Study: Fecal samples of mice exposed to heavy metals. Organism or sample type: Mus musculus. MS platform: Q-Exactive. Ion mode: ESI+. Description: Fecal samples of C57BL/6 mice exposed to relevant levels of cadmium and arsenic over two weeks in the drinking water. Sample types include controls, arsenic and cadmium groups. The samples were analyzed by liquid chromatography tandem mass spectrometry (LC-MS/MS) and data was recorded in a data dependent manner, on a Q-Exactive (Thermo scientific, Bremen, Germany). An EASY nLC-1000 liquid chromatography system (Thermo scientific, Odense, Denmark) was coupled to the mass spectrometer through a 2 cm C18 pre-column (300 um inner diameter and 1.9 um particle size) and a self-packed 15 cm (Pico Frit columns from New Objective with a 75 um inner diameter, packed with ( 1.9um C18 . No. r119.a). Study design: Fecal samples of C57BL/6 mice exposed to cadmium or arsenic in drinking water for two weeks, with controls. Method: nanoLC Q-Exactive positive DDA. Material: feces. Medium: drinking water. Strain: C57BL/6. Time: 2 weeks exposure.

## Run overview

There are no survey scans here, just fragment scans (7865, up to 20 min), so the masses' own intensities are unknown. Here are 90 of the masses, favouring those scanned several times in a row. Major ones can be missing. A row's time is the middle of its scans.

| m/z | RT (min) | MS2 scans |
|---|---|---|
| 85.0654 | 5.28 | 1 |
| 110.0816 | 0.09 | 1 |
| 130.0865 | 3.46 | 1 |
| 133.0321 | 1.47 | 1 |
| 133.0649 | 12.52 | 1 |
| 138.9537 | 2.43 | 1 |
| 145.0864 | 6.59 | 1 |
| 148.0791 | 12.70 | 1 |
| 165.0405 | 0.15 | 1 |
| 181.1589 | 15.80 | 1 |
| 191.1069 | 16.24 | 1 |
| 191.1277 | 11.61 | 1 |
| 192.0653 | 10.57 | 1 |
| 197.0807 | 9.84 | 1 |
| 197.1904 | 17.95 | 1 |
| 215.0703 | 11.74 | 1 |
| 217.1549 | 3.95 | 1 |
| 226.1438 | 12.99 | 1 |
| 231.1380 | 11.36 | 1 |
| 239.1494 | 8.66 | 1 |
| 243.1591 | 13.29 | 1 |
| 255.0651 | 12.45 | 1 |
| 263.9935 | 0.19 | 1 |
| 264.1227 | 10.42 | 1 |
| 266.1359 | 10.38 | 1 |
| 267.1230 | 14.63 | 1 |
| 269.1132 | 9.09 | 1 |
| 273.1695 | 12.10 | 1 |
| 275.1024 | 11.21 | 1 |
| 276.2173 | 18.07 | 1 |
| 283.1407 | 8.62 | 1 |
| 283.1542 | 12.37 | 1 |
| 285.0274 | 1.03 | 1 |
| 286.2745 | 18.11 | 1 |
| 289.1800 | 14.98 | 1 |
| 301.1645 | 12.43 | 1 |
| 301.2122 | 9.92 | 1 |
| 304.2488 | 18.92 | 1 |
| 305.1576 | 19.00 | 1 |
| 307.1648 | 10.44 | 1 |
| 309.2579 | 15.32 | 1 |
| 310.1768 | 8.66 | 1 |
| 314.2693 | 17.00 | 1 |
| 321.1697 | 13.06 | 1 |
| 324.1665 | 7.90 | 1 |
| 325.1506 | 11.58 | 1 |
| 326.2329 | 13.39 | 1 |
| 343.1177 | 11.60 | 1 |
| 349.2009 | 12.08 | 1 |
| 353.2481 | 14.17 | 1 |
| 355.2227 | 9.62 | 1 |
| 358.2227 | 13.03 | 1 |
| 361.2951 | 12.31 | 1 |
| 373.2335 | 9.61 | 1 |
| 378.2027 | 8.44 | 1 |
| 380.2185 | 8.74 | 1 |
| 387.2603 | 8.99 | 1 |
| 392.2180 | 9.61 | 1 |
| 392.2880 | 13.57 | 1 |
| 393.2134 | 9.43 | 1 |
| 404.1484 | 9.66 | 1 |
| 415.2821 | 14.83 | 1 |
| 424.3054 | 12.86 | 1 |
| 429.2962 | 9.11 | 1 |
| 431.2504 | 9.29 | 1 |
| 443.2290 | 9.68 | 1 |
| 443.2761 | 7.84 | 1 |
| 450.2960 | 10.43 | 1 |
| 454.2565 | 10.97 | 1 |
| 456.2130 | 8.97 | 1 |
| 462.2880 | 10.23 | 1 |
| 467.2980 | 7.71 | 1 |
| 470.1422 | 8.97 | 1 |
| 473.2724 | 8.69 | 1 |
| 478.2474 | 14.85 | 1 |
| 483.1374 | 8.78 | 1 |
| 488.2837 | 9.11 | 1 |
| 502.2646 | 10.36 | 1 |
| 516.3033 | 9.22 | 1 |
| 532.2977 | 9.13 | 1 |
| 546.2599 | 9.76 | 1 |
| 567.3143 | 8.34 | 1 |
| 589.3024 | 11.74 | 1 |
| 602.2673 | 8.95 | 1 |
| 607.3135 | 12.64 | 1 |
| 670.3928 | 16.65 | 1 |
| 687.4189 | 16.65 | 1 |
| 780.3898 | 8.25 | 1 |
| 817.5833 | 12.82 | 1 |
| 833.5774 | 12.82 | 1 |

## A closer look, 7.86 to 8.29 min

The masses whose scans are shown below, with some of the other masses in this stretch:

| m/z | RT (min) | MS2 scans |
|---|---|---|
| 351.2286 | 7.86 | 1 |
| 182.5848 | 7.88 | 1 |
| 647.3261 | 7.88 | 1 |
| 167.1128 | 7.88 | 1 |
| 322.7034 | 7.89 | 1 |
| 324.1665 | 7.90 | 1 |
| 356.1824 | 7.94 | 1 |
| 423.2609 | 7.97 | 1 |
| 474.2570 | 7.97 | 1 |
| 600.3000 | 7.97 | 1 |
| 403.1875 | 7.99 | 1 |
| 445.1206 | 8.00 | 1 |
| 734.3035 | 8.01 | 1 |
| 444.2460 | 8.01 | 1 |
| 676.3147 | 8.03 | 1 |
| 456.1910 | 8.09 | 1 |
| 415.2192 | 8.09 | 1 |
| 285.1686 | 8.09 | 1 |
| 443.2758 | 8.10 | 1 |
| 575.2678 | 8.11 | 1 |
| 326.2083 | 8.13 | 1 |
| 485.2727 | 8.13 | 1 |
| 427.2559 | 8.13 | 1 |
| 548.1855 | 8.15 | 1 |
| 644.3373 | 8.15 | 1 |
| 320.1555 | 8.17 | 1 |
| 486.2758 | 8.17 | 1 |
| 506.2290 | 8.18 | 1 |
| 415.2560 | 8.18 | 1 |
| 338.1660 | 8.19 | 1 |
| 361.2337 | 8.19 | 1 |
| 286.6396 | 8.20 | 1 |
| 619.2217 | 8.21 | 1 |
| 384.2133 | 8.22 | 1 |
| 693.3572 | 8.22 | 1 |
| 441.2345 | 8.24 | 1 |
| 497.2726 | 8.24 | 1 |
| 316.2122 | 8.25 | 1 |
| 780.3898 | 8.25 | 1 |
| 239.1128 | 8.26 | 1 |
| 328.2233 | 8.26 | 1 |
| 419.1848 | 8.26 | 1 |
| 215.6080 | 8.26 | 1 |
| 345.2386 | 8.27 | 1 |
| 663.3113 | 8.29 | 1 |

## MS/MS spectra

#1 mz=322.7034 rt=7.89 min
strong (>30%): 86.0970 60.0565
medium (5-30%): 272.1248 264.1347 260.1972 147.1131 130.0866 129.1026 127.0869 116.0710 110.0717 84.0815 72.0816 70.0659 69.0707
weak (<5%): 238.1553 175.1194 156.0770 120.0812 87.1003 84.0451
Low-mass fragments fit 116.0710 C5H10NO2+, 86.0970 C5H12N+, 84.0815 C5H10N+, 72.0816 C4H10N+, 70.0659 C4H8N+, 69.0707 C5H9+. Often a marker: 86.0970 (leucine or isoleucine immonium), 84.0815 (lysine or pipecolate immonium), 70.0659 (proline immonium); isomers are possible.

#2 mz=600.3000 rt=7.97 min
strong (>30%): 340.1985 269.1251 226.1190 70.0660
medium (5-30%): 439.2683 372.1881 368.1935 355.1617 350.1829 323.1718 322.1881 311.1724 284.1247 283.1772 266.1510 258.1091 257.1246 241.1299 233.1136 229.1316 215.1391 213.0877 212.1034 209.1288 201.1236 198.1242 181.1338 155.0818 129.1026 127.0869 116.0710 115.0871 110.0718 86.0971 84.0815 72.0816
Ion formula probably C25H42N7O10+. Confidence 0.57.
Peak assignments: m/z 284.1247 C12H18N3O5+; m/z 266.1510 C13H20N3O3+; m/z 258.1091 C10H16N3O5+; m/z 233.1136 C9H17N2O5+; m/z 226.1190 C10H16N3O3+; m/z 215.1391 C10H19N2O3+; m/z 213.0877 C9H13N2O4+; m/z 212.1034 C9H14N3O3+; m/z 209.1288 C11H17N2O2+; m/z 201.1236 C9H17N2O3+; m/z 198.1242 C9H16N3O2+; m/z 181.1338 C10H17N2O+; m/z 155.0818 C7H11N2O2+; m/z 129.1026 C6H13N2O+; m/z 127.0869 C6H11N2O+; m/z 116.0710 C5H10NO2+; m/z 115.0871 C5H11N2O+; m/z 110.0718 C5H8N3+; m/z 86.0971 C5H12N+; m/z 84.0815 C5H10N+; m/z 72.0816 C4H10N+; m/z 70.0660 C4H8N+

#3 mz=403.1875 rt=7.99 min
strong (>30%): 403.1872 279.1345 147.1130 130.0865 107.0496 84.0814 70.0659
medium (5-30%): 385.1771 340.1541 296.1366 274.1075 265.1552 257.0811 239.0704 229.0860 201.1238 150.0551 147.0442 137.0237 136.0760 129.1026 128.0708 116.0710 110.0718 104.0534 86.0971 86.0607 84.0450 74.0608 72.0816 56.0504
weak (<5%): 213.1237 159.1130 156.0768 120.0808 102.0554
Formula candidates: C21H27N2O6+ 0.56. The first would be C21H26N2O6 as [M+H]+. Assuming C21H27N2O6+: fragment formulas: 385.1771 C21H25N2O5+, 340.1541 C20H22NO4+, 279.1345 C14H19N2O4+, 274.1075 C15H16NO4+, 265.1552 C14H21N2O3+, 257.0811 C15H13O4+, 239.0704 C15H11O3+, 229.0860 C14H13O3+, 213.1237 C10H17N2O3+, 201.1238 C9H17N2O3+, 159.1130 C7H15N2O2+, 150.0551 C8H8NO2+, 147.1130 C6H15N2O2+, 147.0442 C9H7O2+, 137.0237 C7H5O3+, 136.0760 C8H10NO+, 130.0865 C6H12NO2+, 129.1026 C6H13N2O+, 128.0708 C6H10NO2+, 120.0808 C8H10N+, 116.0710 C5H10NO2+, 107.0496 C7H7O+, 102.0554 C4H8NO2+, 86.0971 C5H12N+, 86.0607 C4H8NO+, 84.0814 C5H10N+, 84.0450 C4H6NO+, 74.0608 C3H8NO+, 72.0816 C4H10N+, 70.0659 C4H8N+, 56.0504 C3H6N+.

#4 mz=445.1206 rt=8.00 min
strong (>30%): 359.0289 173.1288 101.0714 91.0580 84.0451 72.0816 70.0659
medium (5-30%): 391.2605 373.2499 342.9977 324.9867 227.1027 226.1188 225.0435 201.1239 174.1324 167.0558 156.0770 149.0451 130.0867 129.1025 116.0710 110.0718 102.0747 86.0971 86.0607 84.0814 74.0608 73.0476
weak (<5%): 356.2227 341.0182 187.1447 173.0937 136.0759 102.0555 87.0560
[M+K]+ of C20H26N2O5S; a weak lead is alacepril, CC(=O)SCC(C)C(=O)N1CCCC1C(=O)NC(Cc1ccccc1)C(=O)O or something close to it. This scan alone may not settle the call. Confidence 0.59.
Chance of each structure for C20H26N2O5S [M+K]+: alacepril, CC(=O)SCC(C)C(=O)N1CCCC1C(=O)NC(Cc1ccccc1)C(=O)O (0.31); not listed (0.69)
Peak assignments: m/z 227.1027 C10H15N2O4+; m/z 225.0435 C11H10KN2O+; m/z 201.1239 C9H17N2O3+; m/z 187.1447 C9H19N2O2+; m/z 173.1288 C8H17N2O2+; m/z 173.0937 C7H13N2O3+; m/z 149.0451 C5H9O5+; m/z 136.0759 C8H10NO+; m/z 130.0867 C6H12NO2+; m/z 129.1025 C6H13N2O+; m/z 116.0710 C5H10NO2+; m/z 102.0555 C4H8NO2+; m/z 101.0714 C4H9N2O+; m/z 91.0580 C4H11S+; m/z 87.0560 C3H7N2O+; m/z 86.0971 C5H12N+; m/z 86.0607 C4H8NO+; m/z 84.0814 C5H10N+; m/z 84.0451 C4H6NO+; m/z 74.0608 C3H8NO+; m/z 72.0816 C4H10N+; m/z 70.0659 C4H8N+

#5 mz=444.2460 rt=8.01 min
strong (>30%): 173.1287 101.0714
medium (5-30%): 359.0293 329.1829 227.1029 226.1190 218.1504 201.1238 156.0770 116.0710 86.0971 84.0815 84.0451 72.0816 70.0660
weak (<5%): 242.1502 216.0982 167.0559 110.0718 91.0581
Ion formula probably C19H34N5O7+. Confidence 0.74.
Peak assignments: m/z 329.1829 C14H25N4O5+; m/z 227.1029 C10H15N2O4+; m/z 226.1190 C10H16N3O3+; m/z 218.1504 C9H20N3O3+; m/z 201.1238 C9H17N2O3+; m/z 173.1287 C8H17N2O2+; m/z 156.0770 C6H10N3O2+; m/z 116.0710 C5H10NO2+; m/z 101.0714 C4H9N2O+; m/z 86.0971 C5H12N+; m/z 84.0815 C5H10N+; m/z 84.0451 C4H6NO+; m/z 72.0816 C4H10N+; m/z 70.0660 C4H8N+

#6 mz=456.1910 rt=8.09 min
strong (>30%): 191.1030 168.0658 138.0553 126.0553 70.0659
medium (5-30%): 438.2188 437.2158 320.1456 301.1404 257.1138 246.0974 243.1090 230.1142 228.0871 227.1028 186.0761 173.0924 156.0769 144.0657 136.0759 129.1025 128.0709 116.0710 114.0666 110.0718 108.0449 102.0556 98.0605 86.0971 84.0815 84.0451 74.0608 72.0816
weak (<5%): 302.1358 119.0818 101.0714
Formula candidates: C19H30N5O6S+ 0.10; C20H31N3O7P+ 0.09. Low-mass fragments fit 173.0924 C7H13N2O3+, 156.0769 C6H10N3O2+, 144.0657 C6H10NO3+, 116.0710 C5H10NO2+, 114.0666 C4H8N3O+, 108.0449 C6H6NO+, 102.0556 C4H8NO2+, 98.0605 C5H8NO+, 86.0971 C5H12N+, 84.0815 C5H10N+, 84.0451 C4H6NO+, 74.0608 C3H8NO+, 72.0816 C4H10N+, 70.0659 C4H8N+. Often a marker: 86.0971 (leucine or isoleucine immonium), 84.0451 (glutamate or glutamine fragment), 70.0659 (proline immonium); isomers are possible.

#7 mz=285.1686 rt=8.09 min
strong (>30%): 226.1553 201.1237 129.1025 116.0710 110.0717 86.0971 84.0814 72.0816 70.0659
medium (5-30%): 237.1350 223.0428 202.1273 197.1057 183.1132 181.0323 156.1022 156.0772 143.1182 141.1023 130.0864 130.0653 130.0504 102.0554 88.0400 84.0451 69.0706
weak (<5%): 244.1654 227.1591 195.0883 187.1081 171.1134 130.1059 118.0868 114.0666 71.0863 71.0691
Low-mass fragments fit 156.0772 C6H10N3O2+, 130.0653 C9H8N+, 110.0717 C5H8N3+, 86.0971 C5H12N+, 84.0814 C5H10N+, 84.0451 C4H6NO+, 72.0816 C4H10N+, 70.0659 C4H8N+, 69.0706 C5H9+. Often a marker: 110.0717 (histidine immonium), 86.0971 (leucine or isoleucine immonium), 84.0814 (lysine or pipecolate immonium); isomers are possible.

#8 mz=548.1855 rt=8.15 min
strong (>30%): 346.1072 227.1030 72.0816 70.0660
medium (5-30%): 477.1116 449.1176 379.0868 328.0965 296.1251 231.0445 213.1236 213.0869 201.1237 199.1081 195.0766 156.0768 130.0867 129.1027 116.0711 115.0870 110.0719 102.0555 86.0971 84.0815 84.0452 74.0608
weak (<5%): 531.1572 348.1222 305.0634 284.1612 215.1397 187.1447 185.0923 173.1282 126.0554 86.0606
Formula candidates: C17H31FN5O14+ 0.59; C29H30N3O6S+ 0.23. The first would be C17H30FN5O14 as [M+H]+. Assuming C17H31FN5O14+: peaks explained: 477.1116 C13H22FN4O14+, 284.1612 C13H22N3O4+, 227.1030 C10H15N2O4+, 215.1397 C10H19N2O3+, 213.1236 C10H17N2O3+, 201.1237 C9H17N2O3+, 199.1081 C9H15N2O3+, 195.0766 C9H11N2O3+, 187.1447 C9H19N2O2+, 185.0923 C8H13N2O3+, 156.0768 C6H10N3O2+, 130.0867 C6H12NO2+, 129.1027 C6H13N2O+, 126.0554 C6H8NO2+, 116.0711 C5H10NO2+, 115.0870 C5H11N2O+, 110.0719 C5H8N3+, 102.0555 C4H8NO2+, 86.0971 C5H12N+, 86.0606 C4H8NO+, 84.0815 C5H10N+, 84.0452 C4H6NO+, 74.0608 C3H8NO+, 72.0816 C4H10N+, 70.0660 C4H8N+.

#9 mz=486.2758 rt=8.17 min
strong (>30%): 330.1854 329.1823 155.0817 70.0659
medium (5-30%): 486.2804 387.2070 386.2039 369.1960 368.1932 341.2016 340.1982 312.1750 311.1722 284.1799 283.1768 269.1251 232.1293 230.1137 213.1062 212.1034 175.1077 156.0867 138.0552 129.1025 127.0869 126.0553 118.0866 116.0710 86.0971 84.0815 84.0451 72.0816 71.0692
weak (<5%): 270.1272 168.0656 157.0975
Likely formula C21H36N6O7 ([M+H]+, ion C21H37N6O7+). What was isolated is the M+1 isotope of that ion. Confidence 0.75.

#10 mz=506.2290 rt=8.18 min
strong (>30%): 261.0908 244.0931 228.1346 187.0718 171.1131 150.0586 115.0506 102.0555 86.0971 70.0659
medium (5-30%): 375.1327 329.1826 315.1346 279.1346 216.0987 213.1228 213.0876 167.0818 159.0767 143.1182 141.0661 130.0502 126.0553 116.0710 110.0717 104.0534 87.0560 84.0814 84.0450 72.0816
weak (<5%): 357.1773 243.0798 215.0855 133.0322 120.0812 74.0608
Likely formula C20H35N5O8S ([M+H]+, ion C20H36N5O8S+). Confidence 0.99. Class: Polypeptides.
Peak assignments: m/z 329.1826 C14H25N4O5+; m/z 279.1346 C14H19N2O4+; m/z 244.0931 C9H14N3O5+; m/z 228.1346 C10H18N3O3+; m/z 216.0987 C8H14N3O4+; m/z 213.0876 C9H13N2O4+; m/z 187.0718 C7H11N2O4+; m/z 171.1131 C8H15N2O2+; m/z 167.0818 C8H11N2O2+; m/z 159.0767 C6H11N2O3+; m/z 150.0586 C5H12NO2S+; m/z 143.1182 C7H15N2O+; m/z 141.0661 C6H9N2O2+; m/z 133.0322 C5H9O2S+; m/z 130.0502 C5H8NO3+; m/z 126.0553 C6H8NO2+; m/z 120.0812 C8H10N+; m/z 116.0710 C5H10NO2+; m/z 115.0506 C4H7N2O2+; m/z 110.0717 C5H8N3+; m/z 104.0534 C4H10NS+; m/z 102.0555 C4H8NO2+; m/z 87.0560 C3H7N2O+; m/z 86.0971 C5H12N+; m/z 84.0814 C5H10N+; m/z 84.0450 C4H6NO+; m/z 74.0608 C3H8NO+; m/z 72.0816 C4H10N+; m/z 70.0659 C4H8N+

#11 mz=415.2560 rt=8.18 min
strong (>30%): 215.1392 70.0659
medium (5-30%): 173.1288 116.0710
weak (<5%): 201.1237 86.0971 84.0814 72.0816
Likely formula C19H34N4O6 ([M+H]+, ion C19H35N4O6+). Confidence 0.99. Class: Polypeptides.
Chance of each structure for C19H34N4O6 [M+H]+: CCC(C)C(NC(=O)C(N)CO)C(=O)N1CCCC1C(=O)NC(C(=O)O)C(C)C (in silico) (0.08); CC(C)CC(NC(=O)C(N)CO)C(=O)N1CCCC1C(=O)NC(C(=O)O)C(C)C (in silico) (0.04); not listed (0.88)
Peak assignments: m/z 215.1392 C10H19N2O3+; m/z 173.1288 C8H17N2O2+; m/z 116.0710 C5H10NO2+; m/z 86.0971 C5H12N+; m/z 84.0814 C5H10N+; m/z 72.0816 C4H10N+; m/z 70.0659 C4H8N+

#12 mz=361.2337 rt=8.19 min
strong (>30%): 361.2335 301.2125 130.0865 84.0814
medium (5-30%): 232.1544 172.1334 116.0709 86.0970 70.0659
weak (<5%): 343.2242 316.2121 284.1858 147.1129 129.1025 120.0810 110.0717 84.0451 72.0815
Likely formula C17H32N2O6 ([M+H]+, ion C17H33N2O6+). Confidence 0.78.
Peak assignments: m/z 361.2335 precursor; m/z 316.2121 C16H30NO5+ (loss of CH3NO); m/z 301.2125 C15H29N2O4+ (loss of C2H4O2); m/z 232.1544 C11H22NO4+; m/z 172.1334 C9H18NO2+; m/z 147.1129 C6H15N2O2+; m/z 130.0865 C6H12NO2+; m/z 116.0709 C5H10NO2+; m/z 86.0970 C5H12N+; m/z 84.0814 C5H10N+; m/z 72.0815 C4H10N+; m/z 70.0659 C4H8N+

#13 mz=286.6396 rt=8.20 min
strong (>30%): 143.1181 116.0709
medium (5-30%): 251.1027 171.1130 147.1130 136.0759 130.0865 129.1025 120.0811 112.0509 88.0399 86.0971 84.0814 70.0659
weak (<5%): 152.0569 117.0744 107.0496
Low-mass fragments fit 86.0971 C5H12N+, 84.0814 C5H10N+, 70.0659 C4H8N+. Often a marker: 86.0971 (leucine or isoleucine immonium), 70.0659 (proline immonium); isomers are possible.

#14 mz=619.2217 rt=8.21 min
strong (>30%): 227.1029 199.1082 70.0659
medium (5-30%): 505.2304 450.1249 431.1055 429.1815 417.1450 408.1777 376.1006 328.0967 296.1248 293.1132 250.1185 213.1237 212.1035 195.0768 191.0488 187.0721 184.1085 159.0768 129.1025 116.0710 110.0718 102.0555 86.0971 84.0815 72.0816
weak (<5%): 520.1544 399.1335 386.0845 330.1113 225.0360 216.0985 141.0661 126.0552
Low-mass fragments fit 159.0768 C6H11N2O3+, 116.0710 C5H10NO2+, 102.0555 C4H8NO2+, 86.0971 C5H12N+, 84.0815 C5H10N+, 72.0816 C4H10N+, 70.0659 C4H8N+. Often a marker: 70.0659 (proline immonium); isomers are possible.

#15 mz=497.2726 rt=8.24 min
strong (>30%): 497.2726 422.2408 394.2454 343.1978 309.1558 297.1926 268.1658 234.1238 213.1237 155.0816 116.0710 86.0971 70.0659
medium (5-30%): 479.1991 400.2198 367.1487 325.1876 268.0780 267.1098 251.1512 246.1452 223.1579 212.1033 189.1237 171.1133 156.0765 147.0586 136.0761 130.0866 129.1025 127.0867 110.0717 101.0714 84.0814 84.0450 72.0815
Likely formula C22H36N6O7 ([M+H]+, ion C22H37N6O7+). This scan alone may not settle the call. Confidence 0.74.
Chance of each structure for C22H36N6O7 [M+H]+: CCC(C)C(NC(=O)C(CCC(=O)O)NC(=O)C(NC(=O)C(N)Cc1cnc[nH]1)C(C)C)C(=O)O (in silico) (0.07); CC(C)CC(NC(=O)C(CCC(=O)O)NC(=O)C(NC(=O)C(N)Cc1cnc[nH]1)C(C)C)C(=O)O (in silico) (0.04); not listed (0.89)
Peak assignments: m/z 497.2726 precursor; m/z 422.2408 C20H32N5O5+ (loss of C2H5NO2); m/z 400.2198 C17H30N5O6+ (loss of C5H7NO); m/z 394.2454 C19H32N5O4+; m/z 367.1487 C15H21N5O6+•; m/z 343.1978 C15H27N4O5+; m/z 325.1876 C15H25N4O4+; m/z 309.1558 C14H21N4O4+; m/z 268.1658 C13H22N3O3+; m/z 268.0780 C19H10NO+; m/z 267.1098 C11H15N4O4+; m/z 246.1452 C10H20N3O4+; m/z 234.1238 C12H16N3O2+; m/z 223.1579 C13H21NO2+•; m/z 213.1237 C10H17N2O3+; m/z 212.1033 C9H14N3O3+; m/z 189.1237 C8H17N2O3+; m/z 171.1133 C8H15N2O2+; m/z 156.0765 C6H10N3O2+; m/z 155.0816 C7H11N2O2+; m/z 136.0761 C8H10NO+; m/z 130.0866 C6H12NO2+; m/z 129.1025 C6H13N2O+; m/z 127.0867 C6H11N2O+; m/z 116.0710 C5H10NO2+; m/z 110.0717 C5H8N3+; m/z 101.0714 C4H9N2O+; m/z 86.0971 C5H12N+; m/z 84.0814 C5H10N+; m/z 84.0450 C4H6NO+; m/z 72.0815 C4H10N+; m/z 70.0659 C4H8N+

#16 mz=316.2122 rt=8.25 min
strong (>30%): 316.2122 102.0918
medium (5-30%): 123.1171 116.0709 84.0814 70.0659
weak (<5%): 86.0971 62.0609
Likely formula C16H29NO5 ([M+H]+, ion C16H30NO5+). Confidence 0.97. Class: Fatty Acyls.
Chance of each structure for C16H29NO5 [M+H]+: COC(=O)CCC(=O)OCCN1C(C)(C)CC(O)CC1(C)C (0.10); CC1(C)CC(OC(=O)CCCC(=O)O)CC(C)(C)N1CCO (in silico) (0.04); COC(=O)CCC(=O)OC1CC(C)(C)N(CCO)C(C)(C)C1 (in silico) (0.04); not listed (0.82)
Peak assignments: m/z 316.2122 precursor; m/z 123.1171 C9H15+; m/z 116.0709 C5H10NO2+; m/z 102.0918 C5H12NO+; m/z 86.0971 C5H12N+; m/z 84.0814 C5H10N+; m/z 70.0659 C4H8N+; m/z 62.0609 C2H8NO+

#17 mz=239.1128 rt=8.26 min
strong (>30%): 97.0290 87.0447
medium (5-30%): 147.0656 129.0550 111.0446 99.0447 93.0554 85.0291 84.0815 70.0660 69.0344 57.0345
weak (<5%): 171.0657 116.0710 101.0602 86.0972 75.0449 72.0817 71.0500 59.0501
Low-mass fragments fit 93.0554 C3H9O3+, 87.0447 C4H7O2+, 84.0815 C5H10N+, 70.0660 C4H8N+, 69.0344 C4H5O+, 57.0345 C3H5O+. Often a marker: 84.0815 (lysine or pipecolate immonium); isomers are possible.

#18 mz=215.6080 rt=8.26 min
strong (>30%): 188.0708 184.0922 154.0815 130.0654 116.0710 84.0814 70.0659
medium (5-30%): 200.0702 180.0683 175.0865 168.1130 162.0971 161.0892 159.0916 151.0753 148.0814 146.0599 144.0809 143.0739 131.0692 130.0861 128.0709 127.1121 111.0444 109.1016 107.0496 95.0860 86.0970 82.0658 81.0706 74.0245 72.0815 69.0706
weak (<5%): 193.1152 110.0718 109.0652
No confident match or formula.

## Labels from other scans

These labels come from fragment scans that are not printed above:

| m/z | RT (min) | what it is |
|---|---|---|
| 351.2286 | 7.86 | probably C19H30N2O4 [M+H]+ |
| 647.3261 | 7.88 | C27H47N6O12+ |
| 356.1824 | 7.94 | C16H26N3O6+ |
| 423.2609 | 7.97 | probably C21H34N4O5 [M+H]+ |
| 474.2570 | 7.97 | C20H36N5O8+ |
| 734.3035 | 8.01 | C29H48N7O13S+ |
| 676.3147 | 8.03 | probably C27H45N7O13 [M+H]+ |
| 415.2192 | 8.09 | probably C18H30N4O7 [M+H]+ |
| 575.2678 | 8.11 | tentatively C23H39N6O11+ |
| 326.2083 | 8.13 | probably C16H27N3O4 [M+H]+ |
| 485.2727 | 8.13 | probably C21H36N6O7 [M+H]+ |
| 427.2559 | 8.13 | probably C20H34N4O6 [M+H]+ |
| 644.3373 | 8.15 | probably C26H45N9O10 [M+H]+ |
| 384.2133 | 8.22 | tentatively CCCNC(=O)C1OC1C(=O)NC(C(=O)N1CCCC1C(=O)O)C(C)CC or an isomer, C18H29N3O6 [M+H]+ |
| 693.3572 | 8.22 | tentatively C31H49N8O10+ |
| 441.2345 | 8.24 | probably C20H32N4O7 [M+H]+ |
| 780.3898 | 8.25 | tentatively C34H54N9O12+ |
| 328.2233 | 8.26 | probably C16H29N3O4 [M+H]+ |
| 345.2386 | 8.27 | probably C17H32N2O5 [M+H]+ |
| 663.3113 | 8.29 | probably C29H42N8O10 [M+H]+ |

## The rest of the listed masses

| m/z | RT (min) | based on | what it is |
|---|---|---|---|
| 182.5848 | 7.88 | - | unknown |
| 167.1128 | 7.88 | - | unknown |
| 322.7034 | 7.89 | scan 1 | unknown |
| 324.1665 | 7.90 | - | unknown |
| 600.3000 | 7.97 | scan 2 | tentatively C25H42N7O10+ |
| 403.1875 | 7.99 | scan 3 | unknown |
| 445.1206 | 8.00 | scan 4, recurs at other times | tentatively alacepril or an isomer, C20H26N2O5S [M+K]+ (perhaps background, or a peak's tail) |
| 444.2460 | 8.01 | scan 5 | tentatively C19H34N5O7+ |
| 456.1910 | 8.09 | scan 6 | unknown |
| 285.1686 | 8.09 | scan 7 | unknown |
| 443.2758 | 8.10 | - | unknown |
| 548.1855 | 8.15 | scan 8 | unknown |
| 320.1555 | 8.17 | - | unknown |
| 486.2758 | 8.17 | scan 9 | perhaps an isotope peak of C21H37N6O7+ |
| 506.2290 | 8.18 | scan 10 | probably C20H35N5O8S [M+H]+ |
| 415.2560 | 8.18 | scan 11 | probably C19H34N4O6 [M+H]+ |
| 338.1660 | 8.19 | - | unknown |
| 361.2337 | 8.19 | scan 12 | probably C17H32N2O6 [M+H]+ |
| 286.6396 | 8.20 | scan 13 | unknown |
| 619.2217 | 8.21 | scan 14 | unknown |
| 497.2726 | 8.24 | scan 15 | probably C22H36N6O7 [M+H]+ |
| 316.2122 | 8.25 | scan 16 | probably C16H29NO5 [M+H]+ |
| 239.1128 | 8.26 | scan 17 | unknown |
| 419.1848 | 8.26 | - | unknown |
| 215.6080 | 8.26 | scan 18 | unknown |